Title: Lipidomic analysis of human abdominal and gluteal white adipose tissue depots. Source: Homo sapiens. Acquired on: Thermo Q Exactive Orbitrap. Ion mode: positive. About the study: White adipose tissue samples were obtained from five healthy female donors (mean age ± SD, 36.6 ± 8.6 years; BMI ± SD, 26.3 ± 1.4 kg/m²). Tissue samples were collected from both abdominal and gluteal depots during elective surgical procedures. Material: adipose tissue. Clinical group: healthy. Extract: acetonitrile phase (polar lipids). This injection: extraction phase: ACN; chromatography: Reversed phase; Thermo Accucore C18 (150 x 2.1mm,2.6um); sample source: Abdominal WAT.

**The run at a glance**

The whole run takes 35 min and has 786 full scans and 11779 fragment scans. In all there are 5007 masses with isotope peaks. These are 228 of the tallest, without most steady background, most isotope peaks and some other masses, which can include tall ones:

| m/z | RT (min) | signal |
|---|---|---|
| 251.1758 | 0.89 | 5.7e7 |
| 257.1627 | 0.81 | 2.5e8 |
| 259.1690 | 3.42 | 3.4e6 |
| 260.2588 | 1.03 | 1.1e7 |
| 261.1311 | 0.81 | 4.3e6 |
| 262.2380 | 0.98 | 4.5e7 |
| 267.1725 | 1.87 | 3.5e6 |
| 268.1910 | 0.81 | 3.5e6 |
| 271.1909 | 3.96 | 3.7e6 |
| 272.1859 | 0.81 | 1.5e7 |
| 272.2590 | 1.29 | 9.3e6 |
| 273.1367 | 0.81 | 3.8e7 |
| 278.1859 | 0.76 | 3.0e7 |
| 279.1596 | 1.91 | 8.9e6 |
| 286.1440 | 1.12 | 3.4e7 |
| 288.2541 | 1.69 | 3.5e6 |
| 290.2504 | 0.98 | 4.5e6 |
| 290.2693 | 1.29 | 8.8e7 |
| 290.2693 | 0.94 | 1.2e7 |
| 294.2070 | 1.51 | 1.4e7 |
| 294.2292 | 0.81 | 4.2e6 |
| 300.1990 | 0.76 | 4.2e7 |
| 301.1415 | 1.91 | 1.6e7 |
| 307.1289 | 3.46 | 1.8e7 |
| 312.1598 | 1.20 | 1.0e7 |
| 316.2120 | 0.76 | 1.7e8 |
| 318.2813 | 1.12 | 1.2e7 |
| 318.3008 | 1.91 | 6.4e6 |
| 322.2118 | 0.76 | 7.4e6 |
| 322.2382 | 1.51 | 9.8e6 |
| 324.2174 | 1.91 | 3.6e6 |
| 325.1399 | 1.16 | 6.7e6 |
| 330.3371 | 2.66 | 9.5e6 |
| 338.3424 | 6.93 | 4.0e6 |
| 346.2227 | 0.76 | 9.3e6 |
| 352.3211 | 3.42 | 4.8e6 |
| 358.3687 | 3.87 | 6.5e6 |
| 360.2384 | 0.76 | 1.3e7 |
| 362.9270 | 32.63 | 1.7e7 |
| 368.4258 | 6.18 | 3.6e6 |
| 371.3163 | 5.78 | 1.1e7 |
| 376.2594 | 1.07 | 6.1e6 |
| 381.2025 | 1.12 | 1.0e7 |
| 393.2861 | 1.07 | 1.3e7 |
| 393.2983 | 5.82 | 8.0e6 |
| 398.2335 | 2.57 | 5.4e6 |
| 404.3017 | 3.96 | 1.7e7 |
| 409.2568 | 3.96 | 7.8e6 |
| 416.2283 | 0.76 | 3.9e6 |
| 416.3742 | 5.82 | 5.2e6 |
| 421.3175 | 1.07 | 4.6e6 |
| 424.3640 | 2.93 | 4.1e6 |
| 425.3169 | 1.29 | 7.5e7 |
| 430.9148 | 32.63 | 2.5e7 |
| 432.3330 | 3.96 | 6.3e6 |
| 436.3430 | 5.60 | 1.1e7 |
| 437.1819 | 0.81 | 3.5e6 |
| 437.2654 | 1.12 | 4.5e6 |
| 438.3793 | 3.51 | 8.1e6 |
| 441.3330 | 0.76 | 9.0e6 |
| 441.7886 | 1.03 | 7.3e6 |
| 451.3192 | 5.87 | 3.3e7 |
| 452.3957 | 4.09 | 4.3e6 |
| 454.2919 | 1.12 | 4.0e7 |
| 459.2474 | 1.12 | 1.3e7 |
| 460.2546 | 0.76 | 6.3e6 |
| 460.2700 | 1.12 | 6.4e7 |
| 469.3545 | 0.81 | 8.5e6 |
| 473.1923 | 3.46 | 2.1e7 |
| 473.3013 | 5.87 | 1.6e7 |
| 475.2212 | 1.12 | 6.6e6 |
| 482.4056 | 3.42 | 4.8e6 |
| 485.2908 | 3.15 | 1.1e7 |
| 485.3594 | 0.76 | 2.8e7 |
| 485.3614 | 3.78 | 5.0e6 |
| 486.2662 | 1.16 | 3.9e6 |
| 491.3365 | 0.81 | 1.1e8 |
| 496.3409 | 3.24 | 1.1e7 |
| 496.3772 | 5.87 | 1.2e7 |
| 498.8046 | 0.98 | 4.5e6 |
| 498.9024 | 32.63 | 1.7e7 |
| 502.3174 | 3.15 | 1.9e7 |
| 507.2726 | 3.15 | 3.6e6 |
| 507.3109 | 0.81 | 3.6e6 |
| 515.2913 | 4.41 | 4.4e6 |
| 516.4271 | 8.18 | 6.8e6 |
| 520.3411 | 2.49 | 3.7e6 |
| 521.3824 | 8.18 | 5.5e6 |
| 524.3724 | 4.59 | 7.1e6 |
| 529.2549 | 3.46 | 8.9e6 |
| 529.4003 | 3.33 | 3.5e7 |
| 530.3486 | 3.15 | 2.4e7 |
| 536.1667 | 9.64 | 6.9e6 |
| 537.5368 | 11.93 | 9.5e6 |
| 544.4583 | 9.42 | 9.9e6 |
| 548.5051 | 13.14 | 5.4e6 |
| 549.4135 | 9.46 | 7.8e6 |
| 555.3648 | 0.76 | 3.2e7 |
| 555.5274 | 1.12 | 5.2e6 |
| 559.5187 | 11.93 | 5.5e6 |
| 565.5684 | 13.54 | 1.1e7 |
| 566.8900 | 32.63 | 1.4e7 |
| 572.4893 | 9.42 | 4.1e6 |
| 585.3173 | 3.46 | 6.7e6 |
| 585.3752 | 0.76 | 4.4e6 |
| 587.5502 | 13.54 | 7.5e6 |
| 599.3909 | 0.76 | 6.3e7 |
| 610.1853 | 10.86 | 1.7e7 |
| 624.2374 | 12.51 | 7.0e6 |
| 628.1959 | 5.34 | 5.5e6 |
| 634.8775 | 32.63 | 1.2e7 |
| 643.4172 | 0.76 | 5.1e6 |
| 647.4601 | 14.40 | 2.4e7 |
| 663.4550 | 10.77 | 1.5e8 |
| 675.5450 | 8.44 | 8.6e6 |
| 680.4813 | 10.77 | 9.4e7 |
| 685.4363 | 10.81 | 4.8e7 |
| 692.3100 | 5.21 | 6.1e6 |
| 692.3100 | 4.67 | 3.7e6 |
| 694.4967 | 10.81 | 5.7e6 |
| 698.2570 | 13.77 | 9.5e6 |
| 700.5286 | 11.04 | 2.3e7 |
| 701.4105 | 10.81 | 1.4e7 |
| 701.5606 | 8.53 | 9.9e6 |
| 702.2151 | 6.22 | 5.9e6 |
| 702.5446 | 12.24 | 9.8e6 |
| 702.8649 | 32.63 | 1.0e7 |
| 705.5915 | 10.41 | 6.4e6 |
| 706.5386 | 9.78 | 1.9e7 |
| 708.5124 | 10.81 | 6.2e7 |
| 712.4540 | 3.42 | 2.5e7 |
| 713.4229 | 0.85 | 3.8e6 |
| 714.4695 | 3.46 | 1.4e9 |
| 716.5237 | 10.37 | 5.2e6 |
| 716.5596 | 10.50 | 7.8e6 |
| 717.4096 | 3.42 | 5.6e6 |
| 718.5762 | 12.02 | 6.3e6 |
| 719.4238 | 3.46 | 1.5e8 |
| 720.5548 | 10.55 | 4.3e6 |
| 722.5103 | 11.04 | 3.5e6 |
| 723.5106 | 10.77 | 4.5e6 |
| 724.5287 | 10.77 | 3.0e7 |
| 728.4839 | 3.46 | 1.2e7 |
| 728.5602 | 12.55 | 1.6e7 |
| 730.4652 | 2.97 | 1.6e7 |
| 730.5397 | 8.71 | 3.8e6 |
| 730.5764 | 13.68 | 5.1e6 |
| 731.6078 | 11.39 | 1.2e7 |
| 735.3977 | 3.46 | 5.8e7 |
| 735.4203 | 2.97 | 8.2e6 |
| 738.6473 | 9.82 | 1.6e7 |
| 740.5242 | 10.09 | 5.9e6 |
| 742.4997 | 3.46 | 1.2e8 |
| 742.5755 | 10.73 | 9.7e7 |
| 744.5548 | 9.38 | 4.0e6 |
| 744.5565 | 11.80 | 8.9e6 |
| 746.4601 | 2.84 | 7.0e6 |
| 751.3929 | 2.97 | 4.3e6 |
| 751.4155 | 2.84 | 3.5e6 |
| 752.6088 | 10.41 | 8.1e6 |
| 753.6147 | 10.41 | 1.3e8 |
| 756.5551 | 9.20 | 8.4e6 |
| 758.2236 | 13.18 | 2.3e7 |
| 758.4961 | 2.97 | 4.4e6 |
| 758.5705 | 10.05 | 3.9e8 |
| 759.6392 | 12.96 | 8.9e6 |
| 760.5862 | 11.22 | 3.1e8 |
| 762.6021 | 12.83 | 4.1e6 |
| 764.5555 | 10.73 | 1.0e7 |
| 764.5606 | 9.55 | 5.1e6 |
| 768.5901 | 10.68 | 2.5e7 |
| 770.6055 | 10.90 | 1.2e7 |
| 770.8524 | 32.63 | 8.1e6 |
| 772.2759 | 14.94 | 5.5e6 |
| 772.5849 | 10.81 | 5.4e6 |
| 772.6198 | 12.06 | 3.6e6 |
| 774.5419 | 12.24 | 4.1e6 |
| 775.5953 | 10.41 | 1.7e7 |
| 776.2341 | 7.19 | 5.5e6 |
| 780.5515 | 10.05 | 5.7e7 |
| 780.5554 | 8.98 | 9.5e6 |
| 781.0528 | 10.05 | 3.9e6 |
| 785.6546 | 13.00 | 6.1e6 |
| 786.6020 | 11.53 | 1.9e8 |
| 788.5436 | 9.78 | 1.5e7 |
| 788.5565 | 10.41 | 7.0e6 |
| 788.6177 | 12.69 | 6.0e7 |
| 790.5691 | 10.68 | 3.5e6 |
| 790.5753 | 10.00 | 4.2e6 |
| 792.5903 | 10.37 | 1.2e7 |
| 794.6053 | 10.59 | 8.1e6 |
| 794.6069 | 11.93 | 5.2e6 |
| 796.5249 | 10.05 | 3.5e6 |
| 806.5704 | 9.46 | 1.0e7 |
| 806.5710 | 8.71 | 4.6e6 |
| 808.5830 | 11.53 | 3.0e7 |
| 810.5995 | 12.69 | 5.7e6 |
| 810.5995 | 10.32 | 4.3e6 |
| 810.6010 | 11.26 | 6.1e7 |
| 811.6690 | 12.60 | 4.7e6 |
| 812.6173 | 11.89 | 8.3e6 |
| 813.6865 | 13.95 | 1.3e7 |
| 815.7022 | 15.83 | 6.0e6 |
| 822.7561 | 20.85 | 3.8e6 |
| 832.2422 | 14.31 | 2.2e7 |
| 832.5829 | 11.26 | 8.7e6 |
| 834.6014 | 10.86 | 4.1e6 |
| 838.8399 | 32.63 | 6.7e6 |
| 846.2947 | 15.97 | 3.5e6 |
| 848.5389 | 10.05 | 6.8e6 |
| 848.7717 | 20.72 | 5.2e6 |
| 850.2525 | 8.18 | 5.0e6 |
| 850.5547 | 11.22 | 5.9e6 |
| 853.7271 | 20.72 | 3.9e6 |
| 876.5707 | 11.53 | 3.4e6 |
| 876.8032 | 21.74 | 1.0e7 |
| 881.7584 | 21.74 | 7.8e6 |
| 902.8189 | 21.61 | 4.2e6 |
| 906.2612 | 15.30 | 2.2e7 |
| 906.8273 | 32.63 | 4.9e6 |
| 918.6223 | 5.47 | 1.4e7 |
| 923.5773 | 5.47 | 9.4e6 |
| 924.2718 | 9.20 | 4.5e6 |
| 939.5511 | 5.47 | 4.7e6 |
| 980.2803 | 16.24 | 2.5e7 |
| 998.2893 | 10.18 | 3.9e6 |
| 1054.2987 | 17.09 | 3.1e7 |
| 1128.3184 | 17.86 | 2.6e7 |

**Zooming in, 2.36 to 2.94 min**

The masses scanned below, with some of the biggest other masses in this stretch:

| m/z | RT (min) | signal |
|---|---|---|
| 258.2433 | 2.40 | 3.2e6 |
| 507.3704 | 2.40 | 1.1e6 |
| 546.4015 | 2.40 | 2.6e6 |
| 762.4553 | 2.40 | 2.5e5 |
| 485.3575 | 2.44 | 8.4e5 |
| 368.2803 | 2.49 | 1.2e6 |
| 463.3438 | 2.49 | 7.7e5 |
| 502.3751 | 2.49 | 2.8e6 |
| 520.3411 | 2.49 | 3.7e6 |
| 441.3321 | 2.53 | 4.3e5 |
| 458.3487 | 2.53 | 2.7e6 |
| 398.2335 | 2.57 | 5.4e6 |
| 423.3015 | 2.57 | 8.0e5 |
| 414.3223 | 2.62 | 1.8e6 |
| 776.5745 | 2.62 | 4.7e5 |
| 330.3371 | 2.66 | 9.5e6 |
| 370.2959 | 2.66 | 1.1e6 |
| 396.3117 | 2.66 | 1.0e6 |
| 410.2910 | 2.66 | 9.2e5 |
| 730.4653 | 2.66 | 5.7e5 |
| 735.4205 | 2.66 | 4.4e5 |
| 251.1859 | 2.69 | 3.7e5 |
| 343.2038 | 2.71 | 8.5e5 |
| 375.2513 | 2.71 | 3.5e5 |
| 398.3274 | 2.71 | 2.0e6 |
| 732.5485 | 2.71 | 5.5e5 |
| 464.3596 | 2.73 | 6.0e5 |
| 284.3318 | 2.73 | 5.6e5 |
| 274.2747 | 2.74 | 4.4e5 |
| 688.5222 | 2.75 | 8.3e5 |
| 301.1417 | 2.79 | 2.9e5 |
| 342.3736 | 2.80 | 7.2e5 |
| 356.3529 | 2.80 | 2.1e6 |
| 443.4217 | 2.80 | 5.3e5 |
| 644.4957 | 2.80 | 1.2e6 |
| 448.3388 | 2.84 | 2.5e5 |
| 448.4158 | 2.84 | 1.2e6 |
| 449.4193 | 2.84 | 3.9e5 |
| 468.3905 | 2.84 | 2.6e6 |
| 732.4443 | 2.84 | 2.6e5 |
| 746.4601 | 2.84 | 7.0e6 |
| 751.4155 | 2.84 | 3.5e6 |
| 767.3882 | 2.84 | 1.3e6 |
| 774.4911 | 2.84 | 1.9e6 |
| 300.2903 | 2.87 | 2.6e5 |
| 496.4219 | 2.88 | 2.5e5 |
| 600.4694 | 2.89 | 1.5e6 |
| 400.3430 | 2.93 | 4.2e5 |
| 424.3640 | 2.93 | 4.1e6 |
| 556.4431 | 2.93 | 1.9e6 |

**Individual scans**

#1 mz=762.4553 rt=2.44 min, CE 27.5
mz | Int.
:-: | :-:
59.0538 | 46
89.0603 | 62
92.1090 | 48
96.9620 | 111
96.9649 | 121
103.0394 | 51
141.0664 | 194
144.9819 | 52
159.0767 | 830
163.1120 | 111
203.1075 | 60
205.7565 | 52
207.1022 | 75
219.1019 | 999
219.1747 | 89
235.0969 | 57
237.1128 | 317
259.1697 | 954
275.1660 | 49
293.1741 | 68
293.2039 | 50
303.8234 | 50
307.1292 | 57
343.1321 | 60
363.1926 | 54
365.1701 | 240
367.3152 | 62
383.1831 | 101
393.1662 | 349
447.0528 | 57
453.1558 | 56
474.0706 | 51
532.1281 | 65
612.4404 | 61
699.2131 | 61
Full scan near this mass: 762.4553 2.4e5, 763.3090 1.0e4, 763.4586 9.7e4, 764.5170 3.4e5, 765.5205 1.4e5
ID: Low-mass fragments fit 163.1120 C11H15O+, 159.0767 C6H11N2O3+, 141.0664 C6H9N2O2+, 103.0394 C4H7O3+, 89.0603 C4H9O2+.

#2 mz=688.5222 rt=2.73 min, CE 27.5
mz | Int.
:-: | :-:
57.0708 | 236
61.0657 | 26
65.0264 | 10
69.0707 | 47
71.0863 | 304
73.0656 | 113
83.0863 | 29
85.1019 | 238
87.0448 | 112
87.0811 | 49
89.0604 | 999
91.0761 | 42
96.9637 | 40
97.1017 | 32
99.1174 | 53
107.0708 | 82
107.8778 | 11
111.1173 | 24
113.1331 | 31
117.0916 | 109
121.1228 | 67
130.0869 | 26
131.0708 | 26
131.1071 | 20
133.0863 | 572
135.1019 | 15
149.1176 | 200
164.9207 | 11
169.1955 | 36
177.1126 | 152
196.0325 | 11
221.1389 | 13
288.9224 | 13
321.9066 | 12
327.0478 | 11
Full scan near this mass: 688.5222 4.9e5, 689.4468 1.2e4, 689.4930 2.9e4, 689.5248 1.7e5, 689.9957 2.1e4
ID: [M+NH4]+ of C34H70O12; a weak lead is CCCCCCCCCCCCOCCOCCOCCOCCOCCOCCOCCOCCOCCOCCOCCO or something close to it. Class: Organooxygen compounds.
Annotated peaks: 57.0708: C4H9+; 69.0707: C5H9+; 71.0863: C5H11+; 73.0656: C4H9O+; 85.1019: C6H13+; 87.0448: C4H7O2+; 87.0811: C5H11O+; 89.0604: C4H9O2+; 91.0761: C4H11O2+; 99.1174: C7H15+; 107.0708: C4H11O3+; 117.0916: C6H13O2+; 133.0863: C6H13O3+; 149.1176: C7H17O3+; 177.1126: C8H17O4+

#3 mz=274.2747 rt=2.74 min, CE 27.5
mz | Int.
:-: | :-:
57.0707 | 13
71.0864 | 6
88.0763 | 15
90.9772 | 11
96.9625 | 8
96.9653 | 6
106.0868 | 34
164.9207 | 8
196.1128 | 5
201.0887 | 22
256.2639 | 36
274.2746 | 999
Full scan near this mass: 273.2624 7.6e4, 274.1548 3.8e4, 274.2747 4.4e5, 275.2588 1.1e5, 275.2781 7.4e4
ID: [M+H]+ of C16H35NO2; a weak lead is Lauryldiethanolamine, CCCCCCCCCCCCN(CCO)CCO or something close to it.
Annotated peaks: 57.0707: C4H9+; 71.0864: C5H11+; 88.0763: C4H10NO+; 106.0868: C4H12NO2+; 256.2639: C16H34NO+ loss of H2O; 274.2746: C16H36NO2+ (precursor)

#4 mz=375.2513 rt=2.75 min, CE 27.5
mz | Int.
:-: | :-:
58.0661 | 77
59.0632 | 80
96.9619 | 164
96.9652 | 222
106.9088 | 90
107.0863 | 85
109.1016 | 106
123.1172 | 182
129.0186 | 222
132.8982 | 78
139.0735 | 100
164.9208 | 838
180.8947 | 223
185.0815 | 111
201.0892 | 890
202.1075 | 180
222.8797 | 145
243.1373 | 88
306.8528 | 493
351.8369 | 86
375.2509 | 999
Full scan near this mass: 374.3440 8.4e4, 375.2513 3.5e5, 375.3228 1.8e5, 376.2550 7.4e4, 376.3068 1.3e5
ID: Composition C21H36NaO4+; not identified further. This ion alone may not settle the call.

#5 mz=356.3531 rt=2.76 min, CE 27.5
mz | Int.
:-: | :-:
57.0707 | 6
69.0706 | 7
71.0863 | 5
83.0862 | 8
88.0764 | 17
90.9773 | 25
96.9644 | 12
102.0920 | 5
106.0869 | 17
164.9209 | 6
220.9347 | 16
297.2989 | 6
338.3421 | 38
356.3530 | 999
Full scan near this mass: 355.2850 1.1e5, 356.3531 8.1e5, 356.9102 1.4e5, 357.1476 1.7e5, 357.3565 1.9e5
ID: Tentative composition C22H46NO2+.
Annotated peaks: 57.0707: C4H9+; 69.0706: C5H9+; 71.0863: C5H11+; 83.0862: C6H11+; 88.0764: C4H10NO+; 102.0920: C5H12NO+; 106.0869: C4H12NO2+; 338.3421: C22H44NO+ loss of H2O; 356.3530: C22H46NO2+ (precursor)

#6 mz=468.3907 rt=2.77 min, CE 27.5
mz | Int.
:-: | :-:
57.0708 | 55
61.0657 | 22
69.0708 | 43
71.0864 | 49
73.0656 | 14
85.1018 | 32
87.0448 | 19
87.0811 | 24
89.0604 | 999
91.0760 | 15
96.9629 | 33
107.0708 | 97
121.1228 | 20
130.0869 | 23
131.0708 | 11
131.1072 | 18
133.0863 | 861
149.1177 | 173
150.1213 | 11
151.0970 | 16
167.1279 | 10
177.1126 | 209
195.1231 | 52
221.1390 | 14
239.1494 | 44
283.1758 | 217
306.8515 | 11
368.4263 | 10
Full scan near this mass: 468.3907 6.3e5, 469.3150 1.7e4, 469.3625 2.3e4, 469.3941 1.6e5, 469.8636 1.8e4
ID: Likely formula C24H50O7 ([M+NH4]+, ion C24H54NO7+). Class: Organooxygen compounds.
Annotated peaks: 57.0708: C4H9+; 69.0708: C5H9+; 71.0864: C5H11+; 107.0708: C4H11O3+; 149.1177: C7H17O3+; 195.1231: C8H19O5+; 239.1494: C10H23O6+; 283.1758: C12H27O7+
Structure candidates for C24H50O7 [M+NH4]+, most likely first: Hexaethylene glycol monododecyl ether, CCCCCCCCCCCCOCCOCCOCCOCCOCCOCCO (38%); CCCCCCCCCCC(C)OCCOCCOCCOCCOCCOCCO (in silico) (5%); none of these (57%)

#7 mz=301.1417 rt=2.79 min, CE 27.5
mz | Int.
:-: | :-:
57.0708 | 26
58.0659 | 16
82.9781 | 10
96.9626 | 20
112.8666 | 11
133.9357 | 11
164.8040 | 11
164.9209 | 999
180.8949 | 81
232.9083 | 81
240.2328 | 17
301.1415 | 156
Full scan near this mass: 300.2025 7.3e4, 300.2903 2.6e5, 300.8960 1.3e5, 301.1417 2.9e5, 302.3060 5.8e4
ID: Composition C16H22NaO4+; not identified further. This ion alone may not settle the call. Some main peaks are unassigned, so the spectrum may be mixed. The spectrum may be mixed.

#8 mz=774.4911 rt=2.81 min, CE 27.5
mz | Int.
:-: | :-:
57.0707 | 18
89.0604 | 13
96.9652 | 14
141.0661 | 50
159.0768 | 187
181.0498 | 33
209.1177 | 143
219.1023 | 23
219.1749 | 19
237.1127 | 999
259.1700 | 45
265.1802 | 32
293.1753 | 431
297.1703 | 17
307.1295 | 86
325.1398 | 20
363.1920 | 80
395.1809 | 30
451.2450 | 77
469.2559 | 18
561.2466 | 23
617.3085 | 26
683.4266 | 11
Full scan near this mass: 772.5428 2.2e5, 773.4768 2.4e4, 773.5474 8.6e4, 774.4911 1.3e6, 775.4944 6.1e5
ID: Low-mass fragments fit 159.0768 C6H11N2O3+, 141.0661 C6H9N2O2+.

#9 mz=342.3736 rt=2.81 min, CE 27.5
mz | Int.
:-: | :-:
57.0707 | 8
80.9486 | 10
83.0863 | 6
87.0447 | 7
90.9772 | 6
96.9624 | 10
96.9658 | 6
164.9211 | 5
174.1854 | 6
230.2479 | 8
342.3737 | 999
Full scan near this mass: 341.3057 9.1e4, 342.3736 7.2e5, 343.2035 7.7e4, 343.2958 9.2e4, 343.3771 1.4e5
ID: Tentative composition C22H48NO+.

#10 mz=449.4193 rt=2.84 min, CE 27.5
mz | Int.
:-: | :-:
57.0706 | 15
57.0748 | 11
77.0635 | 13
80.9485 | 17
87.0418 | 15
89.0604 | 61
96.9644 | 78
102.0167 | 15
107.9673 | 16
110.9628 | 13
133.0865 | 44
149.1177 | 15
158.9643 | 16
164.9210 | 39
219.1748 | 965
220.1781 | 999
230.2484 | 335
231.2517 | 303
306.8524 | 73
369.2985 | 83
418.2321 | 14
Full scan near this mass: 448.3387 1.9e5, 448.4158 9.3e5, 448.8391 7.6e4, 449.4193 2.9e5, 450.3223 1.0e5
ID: Composition C29H54NO2+; not identified further. The selected precursor is its M+1 isotope peak.

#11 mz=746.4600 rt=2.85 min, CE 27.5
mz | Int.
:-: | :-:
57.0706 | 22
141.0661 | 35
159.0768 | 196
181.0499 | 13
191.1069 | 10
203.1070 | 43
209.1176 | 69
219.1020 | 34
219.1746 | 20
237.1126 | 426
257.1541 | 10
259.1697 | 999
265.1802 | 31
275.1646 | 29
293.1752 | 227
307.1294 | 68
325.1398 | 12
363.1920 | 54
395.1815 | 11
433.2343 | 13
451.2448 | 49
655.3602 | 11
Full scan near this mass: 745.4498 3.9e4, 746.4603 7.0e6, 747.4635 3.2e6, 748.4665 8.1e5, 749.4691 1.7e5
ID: Tentative composition C40H64N3O10+.
Annotated peaks: 159.0768: C6H11N2O3+; 203.1070: C13H15O2+; 209.1176: C12H17O3+; 237.1126: C13H17O4+; 259.1697: C17H23O2+; 293.1752: C17H25O4+; 307.1294: C15H19N2O5+; 363.1920: C19H27N2O5+; 451.2448: C23H35N2O7+

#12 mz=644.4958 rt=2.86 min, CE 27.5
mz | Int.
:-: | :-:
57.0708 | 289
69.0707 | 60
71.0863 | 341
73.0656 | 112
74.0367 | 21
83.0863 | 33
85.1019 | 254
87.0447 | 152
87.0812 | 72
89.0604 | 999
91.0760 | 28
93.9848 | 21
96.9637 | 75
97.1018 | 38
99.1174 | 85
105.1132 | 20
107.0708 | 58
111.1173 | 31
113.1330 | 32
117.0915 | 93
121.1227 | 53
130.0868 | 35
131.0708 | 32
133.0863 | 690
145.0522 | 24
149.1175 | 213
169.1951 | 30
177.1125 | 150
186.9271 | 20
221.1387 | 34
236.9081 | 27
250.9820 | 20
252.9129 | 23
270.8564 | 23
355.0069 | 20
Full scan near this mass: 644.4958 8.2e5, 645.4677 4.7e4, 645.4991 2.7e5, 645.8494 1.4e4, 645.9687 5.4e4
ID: [M+NH4]+ of C32H66O11; a weak lead is CCCCCCCCCCCCOCCOCCOCCOCCOCCOCCOCCOCCOCCOCCO or something close to it. Class: Organooxygen compounds.
Annotated peaks: 57.0708: C4H9+; 69.0707: C5H9+; 71.0863: C5H11+; 73.0656: C4H9O+; 85.1019: C6H13+; 87.0447: C4H7O2+; 87.0812: C5H11O+; 89.0604: C4H9O2+; 99.1174: C7H15+; 107.0708: C4H11O3+; 117.0915: C6H13O2+; 133.0863: C6H13O3+; 149.1175: C7H17O3+; 177.1125: C8H17O4+

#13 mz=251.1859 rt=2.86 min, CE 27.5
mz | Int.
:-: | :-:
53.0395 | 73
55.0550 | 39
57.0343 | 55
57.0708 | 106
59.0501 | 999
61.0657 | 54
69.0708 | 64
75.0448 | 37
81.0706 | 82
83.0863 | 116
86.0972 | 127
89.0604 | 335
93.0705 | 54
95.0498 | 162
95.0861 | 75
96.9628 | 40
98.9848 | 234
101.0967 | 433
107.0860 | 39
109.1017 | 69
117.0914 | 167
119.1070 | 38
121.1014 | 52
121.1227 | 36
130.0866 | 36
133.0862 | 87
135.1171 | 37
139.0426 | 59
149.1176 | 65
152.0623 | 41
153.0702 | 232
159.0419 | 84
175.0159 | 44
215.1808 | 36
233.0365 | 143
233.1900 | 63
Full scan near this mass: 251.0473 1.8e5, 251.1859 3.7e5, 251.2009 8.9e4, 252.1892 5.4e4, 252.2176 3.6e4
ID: Low-mass fragments fit 149.1176 C7H17O3+, 133.0862 C6H13O3+, 117.0914 C6H13O2+, 101.0967 C6H13O+, 89.0604 C4H9O2+, 86.0972 C5H12N+. Often a marker: 89.0604 (polyethylene glycol unit); isomers are possible.

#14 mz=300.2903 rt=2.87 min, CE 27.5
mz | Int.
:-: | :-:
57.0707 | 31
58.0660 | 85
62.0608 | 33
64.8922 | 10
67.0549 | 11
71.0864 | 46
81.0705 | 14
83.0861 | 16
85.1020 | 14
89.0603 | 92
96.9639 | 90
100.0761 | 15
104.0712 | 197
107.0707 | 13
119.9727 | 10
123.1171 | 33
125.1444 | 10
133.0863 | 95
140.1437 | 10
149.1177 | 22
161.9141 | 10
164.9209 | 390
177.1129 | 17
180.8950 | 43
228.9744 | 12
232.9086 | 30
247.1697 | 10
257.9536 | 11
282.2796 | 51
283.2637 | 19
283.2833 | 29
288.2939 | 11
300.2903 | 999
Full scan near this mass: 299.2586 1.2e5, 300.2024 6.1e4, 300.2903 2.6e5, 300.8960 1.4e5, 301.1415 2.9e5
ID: Composition C18H38NO2+; not identified further.

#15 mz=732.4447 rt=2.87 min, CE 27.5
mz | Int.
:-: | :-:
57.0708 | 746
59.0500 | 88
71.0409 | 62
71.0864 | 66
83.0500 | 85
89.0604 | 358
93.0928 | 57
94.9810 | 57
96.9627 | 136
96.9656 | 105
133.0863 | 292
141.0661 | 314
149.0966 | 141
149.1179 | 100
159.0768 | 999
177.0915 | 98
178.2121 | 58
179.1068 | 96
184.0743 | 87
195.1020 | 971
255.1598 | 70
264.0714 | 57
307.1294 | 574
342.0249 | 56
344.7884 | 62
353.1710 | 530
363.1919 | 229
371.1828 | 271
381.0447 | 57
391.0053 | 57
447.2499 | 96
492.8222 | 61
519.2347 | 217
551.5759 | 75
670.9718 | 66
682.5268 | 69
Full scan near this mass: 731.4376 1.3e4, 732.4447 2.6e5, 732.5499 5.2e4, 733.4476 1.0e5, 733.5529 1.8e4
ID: Low-mass fragments fit 159.0768 C6H11N2O3+, 149.1179 C7H17O3+, 149.0966 C10H13O+, 141.0661 C6H9N2O2+, 133.0863 C6H13O3+, 89.0604 C4H9O2+. Often a marker: 133.0863 (polyethylene glycol unit), 89.0604 (polyethylene glycol unit); isomers are possible.

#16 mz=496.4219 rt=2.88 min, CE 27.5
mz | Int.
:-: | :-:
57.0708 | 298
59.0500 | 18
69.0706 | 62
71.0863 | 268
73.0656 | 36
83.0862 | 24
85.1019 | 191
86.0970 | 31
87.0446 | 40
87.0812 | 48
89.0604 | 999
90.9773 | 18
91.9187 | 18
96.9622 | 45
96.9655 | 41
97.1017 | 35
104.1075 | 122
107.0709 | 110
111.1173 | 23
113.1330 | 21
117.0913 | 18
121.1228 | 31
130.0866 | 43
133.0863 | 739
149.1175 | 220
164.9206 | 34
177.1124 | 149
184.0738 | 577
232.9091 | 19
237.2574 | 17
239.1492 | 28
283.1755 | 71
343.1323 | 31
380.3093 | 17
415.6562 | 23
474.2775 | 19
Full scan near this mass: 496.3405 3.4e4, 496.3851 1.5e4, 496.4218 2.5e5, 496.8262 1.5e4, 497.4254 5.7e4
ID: Low-mass fragments fit 149.1175 C7H17O3+, 133.0863 C6H13O3+, 107.0709 C4H11O3+, 104.1075 C5H14NO+, 89.0604 C4H9O2+, 85.1019 C6H13+. Often a marker: 133.0863 (polyethylene glycol unit), 89.0604 (polyethylene glycol unit); isomers are possible.

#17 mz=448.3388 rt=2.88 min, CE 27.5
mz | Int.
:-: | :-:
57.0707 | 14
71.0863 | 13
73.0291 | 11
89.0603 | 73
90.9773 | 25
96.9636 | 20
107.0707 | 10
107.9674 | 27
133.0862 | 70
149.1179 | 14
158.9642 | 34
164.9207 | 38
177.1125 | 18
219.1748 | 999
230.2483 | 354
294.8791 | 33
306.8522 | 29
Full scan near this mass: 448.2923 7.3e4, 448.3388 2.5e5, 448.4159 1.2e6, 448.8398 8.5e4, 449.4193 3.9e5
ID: Low-mass fragments fit 133.0862 C6H13O3+, 89.0603 C4H9O2+. Candidate ion formulas, none certain: C22H46N3O6+, score 0.28. The spectrum may be mixed.

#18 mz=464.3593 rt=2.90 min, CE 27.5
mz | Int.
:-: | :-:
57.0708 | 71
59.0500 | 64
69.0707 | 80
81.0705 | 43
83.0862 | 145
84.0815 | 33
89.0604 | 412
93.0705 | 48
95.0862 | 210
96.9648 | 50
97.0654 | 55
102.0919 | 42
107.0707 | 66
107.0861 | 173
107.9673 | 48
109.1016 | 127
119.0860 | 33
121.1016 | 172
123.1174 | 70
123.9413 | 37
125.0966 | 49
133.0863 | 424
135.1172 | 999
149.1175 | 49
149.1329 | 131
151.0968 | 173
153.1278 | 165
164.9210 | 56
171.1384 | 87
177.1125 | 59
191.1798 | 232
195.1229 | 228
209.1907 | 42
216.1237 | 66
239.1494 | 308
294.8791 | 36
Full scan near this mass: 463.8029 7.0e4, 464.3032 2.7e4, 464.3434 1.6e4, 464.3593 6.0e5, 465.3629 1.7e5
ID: Tentative composition C24H50NO7+. The call may need more than this one scan.
Annotated peaks: 57.0708: C4H9+; 59.0500: C3H7O+; 69.0707: C5H9+; 81.0705: C6H9+; 83.0862: C6H11+; 93.0705: C7H9+; 95.0862: C7H11+; 97.0654: C6H9O+; 107.0707: C4H11O3+; 107.0861: C8H11+; 109.1016: C8H13+; 121.1016: C9H13+; 123.1174: C9H15+; 125.0966: C8H13O+; 135.1172: C10H15+; 149.1175: C7H17O3+; 149.1329: C11H17+; 151.0968: C6H15O4+; 153.1278: C10H17O+; 171.1384: C10H19O2+; 191.1798: C14H23+; 195.1229: C8H19O5+; 209.1907: C14H25O+; 216.1237: C10H18NO4+; 239.1494: C10H23O6+
Structure candidates for C24H46O7 [M+NH4]+, most likely first: Tetraethylene glycol di(2-ethylhexanoate), CCCCC(CC)C(=O)OCCOCCOCCOCCOC(=O)C(CC)CCCC (48%); 2-[2-[2-(2-octanoyloxyethoxy)ethoxy]ethoxy]ethyl octanoate, CCCCCCCC(=O)OCCOCCOCCOCCOC(=O)CCCCCCC (3%); none of these (49%)

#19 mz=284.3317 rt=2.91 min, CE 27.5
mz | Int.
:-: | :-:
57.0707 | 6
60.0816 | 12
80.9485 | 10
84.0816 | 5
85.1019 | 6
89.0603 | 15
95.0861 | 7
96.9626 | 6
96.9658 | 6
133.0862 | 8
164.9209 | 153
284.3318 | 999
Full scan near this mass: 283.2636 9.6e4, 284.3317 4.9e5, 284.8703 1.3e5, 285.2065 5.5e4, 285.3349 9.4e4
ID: Tentative composition C19H42N+. The call may need more than this one scan.

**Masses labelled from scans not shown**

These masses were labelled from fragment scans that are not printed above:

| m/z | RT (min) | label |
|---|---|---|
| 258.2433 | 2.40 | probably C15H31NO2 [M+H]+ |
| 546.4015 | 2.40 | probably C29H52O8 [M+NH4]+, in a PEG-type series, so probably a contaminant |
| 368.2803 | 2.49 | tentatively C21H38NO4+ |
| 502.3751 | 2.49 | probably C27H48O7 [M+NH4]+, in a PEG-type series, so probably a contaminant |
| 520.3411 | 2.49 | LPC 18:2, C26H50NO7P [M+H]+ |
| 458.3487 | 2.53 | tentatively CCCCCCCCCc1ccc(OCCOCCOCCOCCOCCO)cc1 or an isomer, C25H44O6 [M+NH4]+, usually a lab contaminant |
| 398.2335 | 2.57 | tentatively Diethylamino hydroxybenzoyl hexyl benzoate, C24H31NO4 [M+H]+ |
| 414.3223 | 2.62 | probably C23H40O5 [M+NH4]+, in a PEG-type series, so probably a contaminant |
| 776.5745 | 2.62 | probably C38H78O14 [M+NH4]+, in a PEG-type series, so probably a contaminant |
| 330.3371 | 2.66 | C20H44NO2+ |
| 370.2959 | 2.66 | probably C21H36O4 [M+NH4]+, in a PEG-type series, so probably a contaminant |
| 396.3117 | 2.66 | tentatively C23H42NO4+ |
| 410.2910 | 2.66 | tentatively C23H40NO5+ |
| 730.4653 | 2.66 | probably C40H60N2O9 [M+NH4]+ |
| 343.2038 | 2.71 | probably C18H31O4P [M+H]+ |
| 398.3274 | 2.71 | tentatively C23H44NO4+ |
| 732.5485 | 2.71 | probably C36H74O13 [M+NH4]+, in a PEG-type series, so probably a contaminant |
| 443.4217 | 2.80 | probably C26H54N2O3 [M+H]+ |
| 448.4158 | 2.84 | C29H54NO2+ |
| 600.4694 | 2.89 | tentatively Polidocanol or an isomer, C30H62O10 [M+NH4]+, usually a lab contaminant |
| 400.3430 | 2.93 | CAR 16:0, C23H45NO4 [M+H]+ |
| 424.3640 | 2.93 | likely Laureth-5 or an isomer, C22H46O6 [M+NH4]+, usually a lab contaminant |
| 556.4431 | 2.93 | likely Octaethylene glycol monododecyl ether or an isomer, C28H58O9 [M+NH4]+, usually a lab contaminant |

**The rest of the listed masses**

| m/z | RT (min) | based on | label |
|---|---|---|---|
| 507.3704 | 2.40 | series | probably an ethoxylated polymer, one of a series with steps of C2H4O |
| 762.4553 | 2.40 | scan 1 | unlabelled |
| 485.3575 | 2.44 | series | probably an ethoxylated polymer, one of a series with steps of C2H4O |
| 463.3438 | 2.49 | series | probably an ethoxylated polymer, one of a series with steps of C2H4O |
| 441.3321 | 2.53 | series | probably an ethoxylated polymer, one of a series with steps of C2H4O |
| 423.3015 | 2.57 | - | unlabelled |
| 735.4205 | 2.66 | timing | probably [M+Na]+ of the molecule that gives 730.4653 (C40H60N2O9) |
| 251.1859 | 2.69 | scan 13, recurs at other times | unlabelled (perhaps background, or a peak's tail) |
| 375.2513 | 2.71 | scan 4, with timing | probably [M+Na]+ of the molecule that gives 370.2959 (C21H36O4), in a PEG-type series, so probably a contaminant |
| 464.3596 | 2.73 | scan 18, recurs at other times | tentatively C24H50NO7+ (perhaps background, or a peak's tail) |
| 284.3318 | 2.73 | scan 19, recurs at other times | tentatively C19H42N+ (perhaps background, or a peak's tail) |
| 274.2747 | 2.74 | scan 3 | tentatively Lauryldiethanolamine or an isomer, C16H35NO2 [M+H]+, usually a lab contaminant |
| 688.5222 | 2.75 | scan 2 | tentatively CCCCCCCCCCCCOCCOCCOCCOCCOCCOCCOCCOCCOCCOCCOCCO or an isomer, C34H70O12 [M+NH4]+, usually a lab contaminant |
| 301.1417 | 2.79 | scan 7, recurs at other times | probably C16H22NaO4+ (the spectrum may be mixed) (perhaps background, or a peak's tail) |
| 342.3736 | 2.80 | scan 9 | tentatively C22H48NO+ |
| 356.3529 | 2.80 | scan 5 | tentatively C22H46NO2+ |
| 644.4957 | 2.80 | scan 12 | tentatively CCCCCCCCCCCCOCCOCCOCCOCCOCCOCCOCCOCCOCCOCCO or an isomer, C32H66O11 [M+NH4]+, usually a lab contaminant |
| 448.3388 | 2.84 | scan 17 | unlabelled |
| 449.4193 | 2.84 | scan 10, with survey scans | probably an isotope peak of 448.4158 |
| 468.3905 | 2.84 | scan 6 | probably C24H50O7 [M+NH4]+, in a PEG-type series, so probably a contaminant |
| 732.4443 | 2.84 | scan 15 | unlabelled |
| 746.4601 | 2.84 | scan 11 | tentatively C40H64N3O10+, which with 751.4155 and 767.3882 fits [M+NH4]+ of C40H60N2O10 |
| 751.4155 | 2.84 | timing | probably [M+Na]+ of the molecule that gives 746.4601 (tentatively C40H60N2O10) |
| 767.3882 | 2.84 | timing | probably [M+K]+ of the molecule that gives 746.4601 (tentatively C40H60N2O10) |
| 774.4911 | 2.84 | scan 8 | unlabelled |
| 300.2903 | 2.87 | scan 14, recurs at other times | probably C18H38NO2+ (perhaps background, or a peak's tail) |
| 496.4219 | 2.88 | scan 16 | unlabelled |

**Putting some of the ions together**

- At 2.66 min, 2 masses probably come from one molecule, C21H36O4, in a PEG-type series, so probably a contaminant: 370.2959 [M+NH4]+ and 375.2513 [M+Na]+.
- At 2.66 min, 2 masses probably come from one molecule, C40H60N2O9: 730.4653 [M+NH4]+ and 735.4205 [M+Na]+.
- At 2.84 min, 3 masses probably come from one molecule, C40H60N2O10: 746.4601 [M+NH4]+, 751.4155 [M+Na]+ and 767.3882 [M+K]+.